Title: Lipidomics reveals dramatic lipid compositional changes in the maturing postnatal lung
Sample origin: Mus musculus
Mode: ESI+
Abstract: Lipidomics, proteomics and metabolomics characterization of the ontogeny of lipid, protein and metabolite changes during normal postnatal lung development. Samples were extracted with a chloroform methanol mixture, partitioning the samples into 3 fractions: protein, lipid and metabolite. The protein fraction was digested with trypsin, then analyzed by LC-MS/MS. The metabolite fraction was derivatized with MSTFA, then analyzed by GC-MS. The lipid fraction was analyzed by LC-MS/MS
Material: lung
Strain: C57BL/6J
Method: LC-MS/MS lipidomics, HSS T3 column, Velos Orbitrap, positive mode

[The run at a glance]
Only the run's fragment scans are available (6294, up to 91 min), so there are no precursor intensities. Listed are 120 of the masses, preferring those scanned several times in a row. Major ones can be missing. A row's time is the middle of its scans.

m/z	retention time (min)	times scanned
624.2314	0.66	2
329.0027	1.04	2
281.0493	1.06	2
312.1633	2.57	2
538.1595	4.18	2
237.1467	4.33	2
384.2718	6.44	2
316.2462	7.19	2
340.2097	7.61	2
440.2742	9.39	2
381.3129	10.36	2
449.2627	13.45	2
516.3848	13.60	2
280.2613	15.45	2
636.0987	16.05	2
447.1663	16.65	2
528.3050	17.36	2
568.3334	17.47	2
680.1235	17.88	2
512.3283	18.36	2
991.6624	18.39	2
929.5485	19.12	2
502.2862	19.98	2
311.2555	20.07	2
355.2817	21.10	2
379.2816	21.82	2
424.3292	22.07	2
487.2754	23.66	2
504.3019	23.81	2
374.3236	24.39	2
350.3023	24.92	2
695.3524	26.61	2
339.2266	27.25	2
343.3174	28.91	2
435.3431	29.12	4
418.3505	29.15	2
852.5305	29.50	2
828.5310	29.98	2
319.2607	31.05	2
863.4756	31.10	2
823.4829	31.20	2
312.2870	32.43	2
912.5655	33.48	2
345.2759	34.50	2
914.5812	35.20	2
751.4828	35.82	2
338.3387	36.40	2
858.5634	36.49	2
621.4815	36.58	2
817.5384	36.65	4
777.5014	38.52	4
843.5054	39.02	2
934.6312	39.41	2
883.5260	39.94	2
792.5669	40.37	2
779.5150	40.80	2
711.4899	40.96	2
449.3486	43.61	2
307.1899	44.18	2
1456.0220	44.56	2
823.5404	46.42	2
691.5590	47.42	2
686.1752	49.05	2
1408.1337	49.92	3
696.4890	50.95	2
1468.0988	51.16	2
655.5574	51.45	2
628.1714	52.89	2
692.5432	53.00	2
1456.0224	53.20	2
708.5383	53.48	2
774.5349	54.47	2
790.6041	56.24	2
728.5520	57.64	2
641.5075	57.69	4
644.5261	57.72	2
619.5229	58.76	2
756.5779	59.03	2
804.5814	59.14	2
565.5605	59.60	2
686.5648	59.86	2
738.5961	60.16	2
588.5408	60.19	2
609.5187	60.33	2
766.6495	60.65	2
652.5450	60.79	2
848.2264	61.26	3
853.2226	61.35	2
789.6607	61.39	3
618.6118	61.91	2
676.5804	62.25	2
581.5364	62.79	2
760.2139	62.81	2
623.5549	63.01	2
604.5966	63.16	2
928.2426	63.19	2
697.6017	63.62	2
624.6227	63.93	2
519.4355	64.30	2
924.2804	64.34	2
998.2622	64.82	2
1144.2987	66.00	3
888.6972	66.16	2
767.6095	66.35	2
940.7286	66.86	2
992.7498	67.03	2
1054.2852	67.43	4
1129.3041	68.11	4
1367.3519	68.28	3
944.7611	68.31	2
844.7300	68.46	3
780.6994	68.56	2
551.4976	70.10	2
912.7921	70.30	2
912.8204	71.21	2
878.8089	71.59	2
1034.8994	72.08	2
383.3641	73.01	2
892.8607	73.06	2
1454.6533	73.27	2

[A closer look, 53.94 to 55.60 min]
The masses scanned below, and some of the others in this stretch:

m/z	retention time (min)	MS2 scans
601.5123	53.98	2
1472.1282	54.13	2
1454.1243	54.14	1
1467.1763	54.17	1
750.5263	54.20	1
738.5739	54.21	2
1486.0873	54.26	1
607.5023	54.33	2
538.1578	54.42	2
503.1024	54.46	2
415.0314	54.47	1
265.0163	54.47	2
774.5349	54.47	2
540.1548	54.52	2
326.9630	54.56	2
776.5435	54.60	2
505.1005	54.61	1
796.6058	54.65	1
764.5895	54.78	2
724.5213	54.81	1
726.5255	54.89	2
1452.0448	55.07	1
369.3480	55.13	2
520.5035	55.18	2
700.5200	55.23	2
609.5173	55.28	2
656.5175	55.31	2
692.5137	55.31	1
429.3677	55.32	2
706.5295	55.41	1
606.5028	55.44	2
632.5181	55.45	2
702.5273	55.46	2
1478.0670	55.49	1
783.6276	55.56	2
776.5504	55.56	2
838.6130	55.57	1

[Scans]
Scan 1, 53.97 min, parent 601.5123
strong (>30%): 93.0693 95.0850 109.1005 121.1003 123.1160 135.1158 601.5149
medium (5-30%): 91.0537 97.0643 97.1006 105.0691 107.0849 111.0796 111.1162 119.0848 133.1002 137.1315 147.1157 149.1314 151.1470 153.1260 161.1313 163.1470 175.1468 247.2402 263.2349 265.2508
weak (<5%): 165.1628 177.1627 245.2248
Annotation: C39H69O4+; most likely C39H70O5 as [M+H-H2O]+. No structure assigned. Confidence 0.83.
Peak assignments: 601.5149 = precursor | 265.2508 = C18H33O+ | 263.2349 = C18H31O+ | 247.2402 = C18H31+ | 245.2248 = C18H29+ | 177.1627 = C13H21+ | 175.1468 = C13H19+ | 165.1628 = C12H21+ | 163.1470 = C12H19+ | 161.1313 = C12H17+ | 153.1260 = C10H17O+ | 151.1470 = C11H19+ | 149.1314 = C11H17+ | 147.1157 = C11H15+ | 137.1315 = C10H17+ | 135.1158 = C10H15+ | 133.1002 = C10H13+ | 123.1160 = C9H15+ | 121.1003 = C9H13+ | 119.0848 = C9H11+ | 111.1162 = C8H15+ | 111.0796 = C7H11O+ | 109.1005 = C8H13+ | 107.0849 = C8H11+ | 105.0691 = C8H9+ | 97.1006 = C7H13+ | 97.0643 = C6H9O+ | 95.0850 = C7H11+ | 93.0693 = C7H9+ | 91.0537 = C7H7+

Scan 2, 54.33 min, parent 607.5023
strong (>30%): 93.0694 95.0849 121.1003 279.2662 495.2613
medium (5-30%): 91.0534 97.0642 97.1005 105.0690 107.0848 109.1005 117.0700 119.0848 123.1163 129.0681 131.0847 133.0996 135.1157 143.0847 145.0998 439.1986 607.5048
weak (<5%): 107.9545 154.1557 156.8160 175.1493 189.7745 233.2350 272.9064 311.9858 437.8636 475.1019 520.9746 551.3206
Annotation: Best ion formula, uncertain: C41H67O3+.
Peak assignments: 607.5048 = precursor | 279.2662 = C19H35O+ | 145.0998 = C11H13+ | 143.0847 = C11H11+ | 135.1157 = C10H15+ | 133.0996 = C10H13+ | 131.0847 = C10H11+ | 129.0681 = C10H9+ | 123.1163 = C9H15+ | 121.1003 = C9H13+ | 119.0848 = C9H11+ | 117.0700 = C9H9+ | 109.1005 = C8H13+ | 107.0848 = C8H11+ | 105.0690 = C8H9+ | 97.1005 = C7H13+ | 97.0642 = C6H9O+ | 95.0849 = C7H11+ | 93.0694 = C7H9+ | 91.0534 = C7H7+

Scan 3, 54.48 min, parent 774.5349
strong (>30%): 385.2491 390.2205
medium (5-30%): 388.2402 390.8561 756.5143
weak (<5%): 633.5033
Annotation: Composition C45H77NO7P+; not identified further. Confidence 0.97. Likely class: Glycerophospholipids. A better scan would help confirm this.
Peak assignments: 390.2205 = C29H28N+

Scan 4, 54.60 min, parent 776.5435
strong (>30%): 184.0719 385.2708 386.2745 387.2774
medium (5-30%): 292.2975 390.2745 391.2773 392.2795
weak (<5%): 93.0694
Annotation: Best ion formula, uncertain: C45H77NO7P+. The selected precursor is its M+2 isotope peak. Confidence 0.70.

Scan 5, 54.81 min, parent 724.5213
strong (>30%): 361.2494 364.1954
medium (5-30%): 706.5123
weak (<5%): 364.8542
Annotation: Best ion formula, uncertain: C41H75NO7P+. A better scan would help confirm this.

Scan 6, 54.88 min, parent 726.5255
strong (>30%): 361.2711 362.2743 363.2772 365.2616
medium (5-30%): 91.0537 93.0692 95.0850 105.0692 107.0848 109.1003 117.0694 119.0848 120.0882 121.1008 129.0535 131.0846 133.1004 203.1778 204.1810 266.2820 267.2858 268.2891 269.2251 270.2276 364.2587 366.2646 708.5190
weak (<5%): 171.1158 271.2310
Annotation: Losses from the precursor: H2O to 708.5190. Fragments with one fitting formula: 133.1004 C10H13+, 131.0846 C10H11+, 129.0535 C6H9O3+, 121.1008 C9H13+, 119.0848 C9H11+, 117.0694 C9H9+, 109.1003 C8H13+, 107.0848 C8H11+, 105.0692 C8H9+, 95.0850 C7H11+, 93.0692 C7H9+, 91.0537 C7H7+.

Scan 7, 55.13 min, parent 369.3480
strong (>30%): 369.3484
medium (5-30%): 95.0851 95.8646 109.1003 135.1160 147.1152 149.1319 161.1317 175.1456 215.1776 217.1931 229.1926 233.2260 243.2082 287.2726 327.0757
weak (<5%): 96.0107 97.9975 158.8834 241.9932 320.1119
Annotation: Composition C27H45+; not identified further. Confidence 0.98.
Peak assignments: 369.3484 = precursor | 287.2726 = C21H35+ (loss of C6H10) | 243.2082 = C18H27+ | 229.1926 = C17H25+ | 217.1931 = C16H25+ | 215.1776 = C16H23+ | 161.1317 = C12H17+ | 149.1319 = C11H17+ | 147.1152 = C11H15+ | 135.1160 = C10H15+ | 109.1003 = C8H13+ | 95.0851 = C7H11+

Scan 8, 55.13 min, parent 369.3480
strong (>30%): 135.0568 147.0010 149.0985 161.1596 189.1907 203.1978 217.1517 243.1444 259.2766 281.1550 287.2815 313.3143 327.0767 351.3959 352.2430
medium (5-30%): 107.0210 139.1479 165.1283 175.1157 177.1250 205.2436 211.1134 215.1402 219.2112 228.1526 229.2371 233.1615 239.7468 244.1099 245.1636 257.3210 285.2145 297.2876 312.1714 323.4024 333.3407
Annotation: Composition C27H45+; not identified further. A better scan would help confirm this. Much of the strong signal is not assigned to this ion.

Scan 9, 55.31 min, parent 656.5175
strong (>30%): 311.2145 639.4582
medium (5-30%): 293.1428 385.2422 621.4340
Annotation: Composition C41H70NO5+; not identified further. A better scan would help confirm this. Much of the strong signal is not assigned to this ion.

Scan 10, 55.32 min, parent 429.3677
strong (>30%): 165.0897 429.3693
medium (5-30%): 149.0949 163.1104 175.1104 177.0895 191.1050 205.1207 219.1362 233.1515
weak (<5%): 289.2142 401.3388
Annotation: Composition C29H49O2+; not identified further. Confidence 0.98. Likely class: Prenol lipids.
Peak assignments: 429.3693 = precursor | 401.3388 = C27H45O2+ (loss of C2H4) | 289.2142 = C19H29O2+ | 233.1515 = C15H21O2+ | 219.1362 = C14H19O2+ | 205.1207 = C13H17O2+ | 191.1050 = C12H15O2+ | 177.0895 = C11H13O2+ | 175.1104 = C12H15O+ | 165.0897 = C10H13O2+ | 163.1104 = C11H15O+ | 149.0949 = C10H13O+

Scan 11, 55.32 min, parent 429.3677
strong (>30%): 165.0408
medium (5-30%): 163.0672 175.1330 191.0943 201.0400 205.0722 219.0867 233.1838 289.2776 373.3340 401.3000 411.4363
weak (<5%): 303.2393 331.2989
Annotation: Composition C29H49O2+; not identified further. A better scan would help confirm this. Much of the strong signal is not assigned to this ion.

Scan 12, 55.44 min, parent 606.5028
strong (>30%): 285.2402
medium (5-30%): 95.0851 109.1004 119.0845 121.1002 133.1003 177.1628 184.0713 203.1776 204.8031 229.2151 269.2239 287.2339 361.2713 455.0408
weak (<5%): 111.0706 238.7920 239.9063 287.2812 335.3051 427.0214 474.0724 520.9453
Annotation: C37H68NO5+; most likely C37H64O5 as [M+NH4]+. No structure assigned. Confidence 0.97.
Peak assignments: 361.2713 = C23H37O3+ | 287.2339 = C20H31O+ | 285.2402 = C17H33O3+ | 269.2239 = C20H29+ | 229.2151 = C14H29O2+ | 203.1776 = C15H23+ | 177.1628 = C13H21+ | 133.1003 = C10H13+ | 121.1002 = C9H13+ | 119.0845 = C9H11+ | 109.1004 = C8H13+ | 95.0851 = C7H11+

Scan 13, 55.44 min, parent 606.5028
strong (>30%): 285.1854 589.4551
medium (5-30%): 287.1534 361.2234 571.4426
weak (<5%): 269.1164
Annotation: Composition C37H68NO5+; not identified further. A better scan would help confirm this. Much of the strong signal is not assigned to this ion.

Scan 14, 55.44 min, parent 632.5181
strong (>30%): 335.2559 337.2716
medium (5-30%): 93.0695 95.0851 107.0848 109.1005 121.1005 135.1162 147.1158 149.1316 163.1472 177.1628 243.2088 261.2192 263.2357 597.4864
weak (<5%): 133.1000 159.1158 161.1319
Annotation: The fragments point to diacylglycerol: DG 18:2_18:3, C39H66O5, [M+NH4]+.
Peak assignments: 597.4864 = C39H65O4+ (loss of H2O + NH3) | 337.2716 = C21H37O3+ | 335.2559 = C21H35O3+ | 263.2357 = C18H31O+ | 261.2192 = C18H29O+ | 243.2088 = C18H27+ | 177.1628 = C13H21+ | 163.1472 = C12H19+ | 161.1319 = C12H17+ | 159.1158 = C12H15+ | 149.1316 = C11H17+ | 147.1158 = C11H15+ | 135.1162 = C10H15+ | 133.1000 = C10H13+ | 121.1005 = C9H13+ | 109.1005 = C8H13+ | 107.0848 = C8H11+ | 95.0851 = C7H11+ | 93.0695 = C7H9+

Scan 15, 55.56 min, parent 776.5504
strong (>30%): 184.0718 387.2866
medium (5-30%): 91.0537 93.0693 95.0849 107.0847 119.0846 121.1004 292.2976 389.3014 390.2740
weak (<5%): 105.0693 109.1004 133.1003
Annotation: Composition C45H79NO7P+; not identified further. Confidence 1.00. Likely class: Glycerophospholipids.
Peak assignments: 390.2740 = C20H41NO4P+ | 389.3014 = C25H41O3+ | 387.2866 = C25H39O3+ | 292.2976 = C20H38N+ | 184.0718 = C5H15NO4P+ | 133.1003 = C10H13+ | 121.1004 = C9H13+ | 119.0846 = C9H11+ | 109.1004 = C8H13+ | 107.0847 = C8H11+ | 105.0693 = C8H9+ | 95.0849 = C7H11+ | 93.0693 = C7H9+ | 91.0537 = C7H7+

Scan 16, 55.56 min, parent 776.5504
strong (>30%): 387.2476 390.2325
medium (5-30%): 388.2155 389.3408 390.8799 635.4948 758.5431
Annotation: Composition C45H79NO7P+; not identified further. Confidence 0.96. Likely class: Glycerophospholipids. A better scan would help confirm this.
Peak assignments: 758.5431 = C45H77NO6P+ (loss of H2O) | 635.4948 = C35H72O7P+ | 387.2476 = C17H40O7P+

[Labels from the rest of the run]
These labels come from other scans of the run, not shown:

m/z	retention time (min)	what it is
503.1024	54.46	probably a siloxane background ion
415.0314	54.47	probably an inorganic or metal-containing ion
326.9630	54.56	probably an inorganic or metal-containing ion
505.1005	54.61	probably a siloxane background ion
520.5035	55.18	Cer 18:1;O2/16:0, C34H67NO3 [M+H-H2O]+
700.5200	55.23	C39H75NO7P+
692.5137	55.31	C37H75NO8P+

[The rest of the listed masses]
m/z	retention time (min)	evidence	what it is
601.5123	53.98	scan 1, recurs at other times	probably C39H70O5 [M+H-H2O]+ (perhaps background, or a peak's tail)
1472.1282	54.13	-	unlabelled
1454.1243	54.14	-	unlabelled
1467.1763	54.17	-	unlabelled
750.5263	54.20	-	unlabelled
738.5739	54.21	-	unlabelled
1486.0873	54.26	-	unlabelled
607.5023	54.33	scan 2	tentatively C41H67O3+
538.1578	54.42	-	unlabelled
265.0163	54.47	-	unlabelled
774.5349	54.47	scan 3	probably C45H77NO7P+
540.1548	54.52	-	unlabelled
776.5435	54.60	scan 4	perhaps an isotope peak of C45H77NO7P+
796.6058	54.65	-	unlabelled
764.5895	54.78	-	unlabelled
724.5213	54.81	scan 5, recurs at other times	tentatively C41H75NO7P+ (perhaps background, or a peak's tail)
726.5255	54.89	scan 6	unlabelled
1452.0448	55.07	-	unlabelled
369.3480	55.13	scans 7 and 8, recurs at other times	C27H45+ (perhaps background, or a peak's tail)
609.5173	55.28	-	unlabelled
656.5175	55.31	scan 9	probably C41H70NO5+ (the spectrum may be mixed)
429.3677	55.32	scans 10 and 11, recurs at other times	C29H49O2+ (perhaps background, or a peak's tail)
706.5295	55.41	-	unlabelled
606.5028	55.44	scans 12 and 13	probably C37H64O5 [M+NH4]+
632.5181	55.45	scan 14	DG 18:2_18:3, C39H66O5 [M+NH4]+
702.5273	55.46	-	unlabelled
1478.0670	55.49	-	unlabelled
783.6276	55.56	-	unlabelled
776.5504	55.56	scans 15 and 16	C45H79NO7P+
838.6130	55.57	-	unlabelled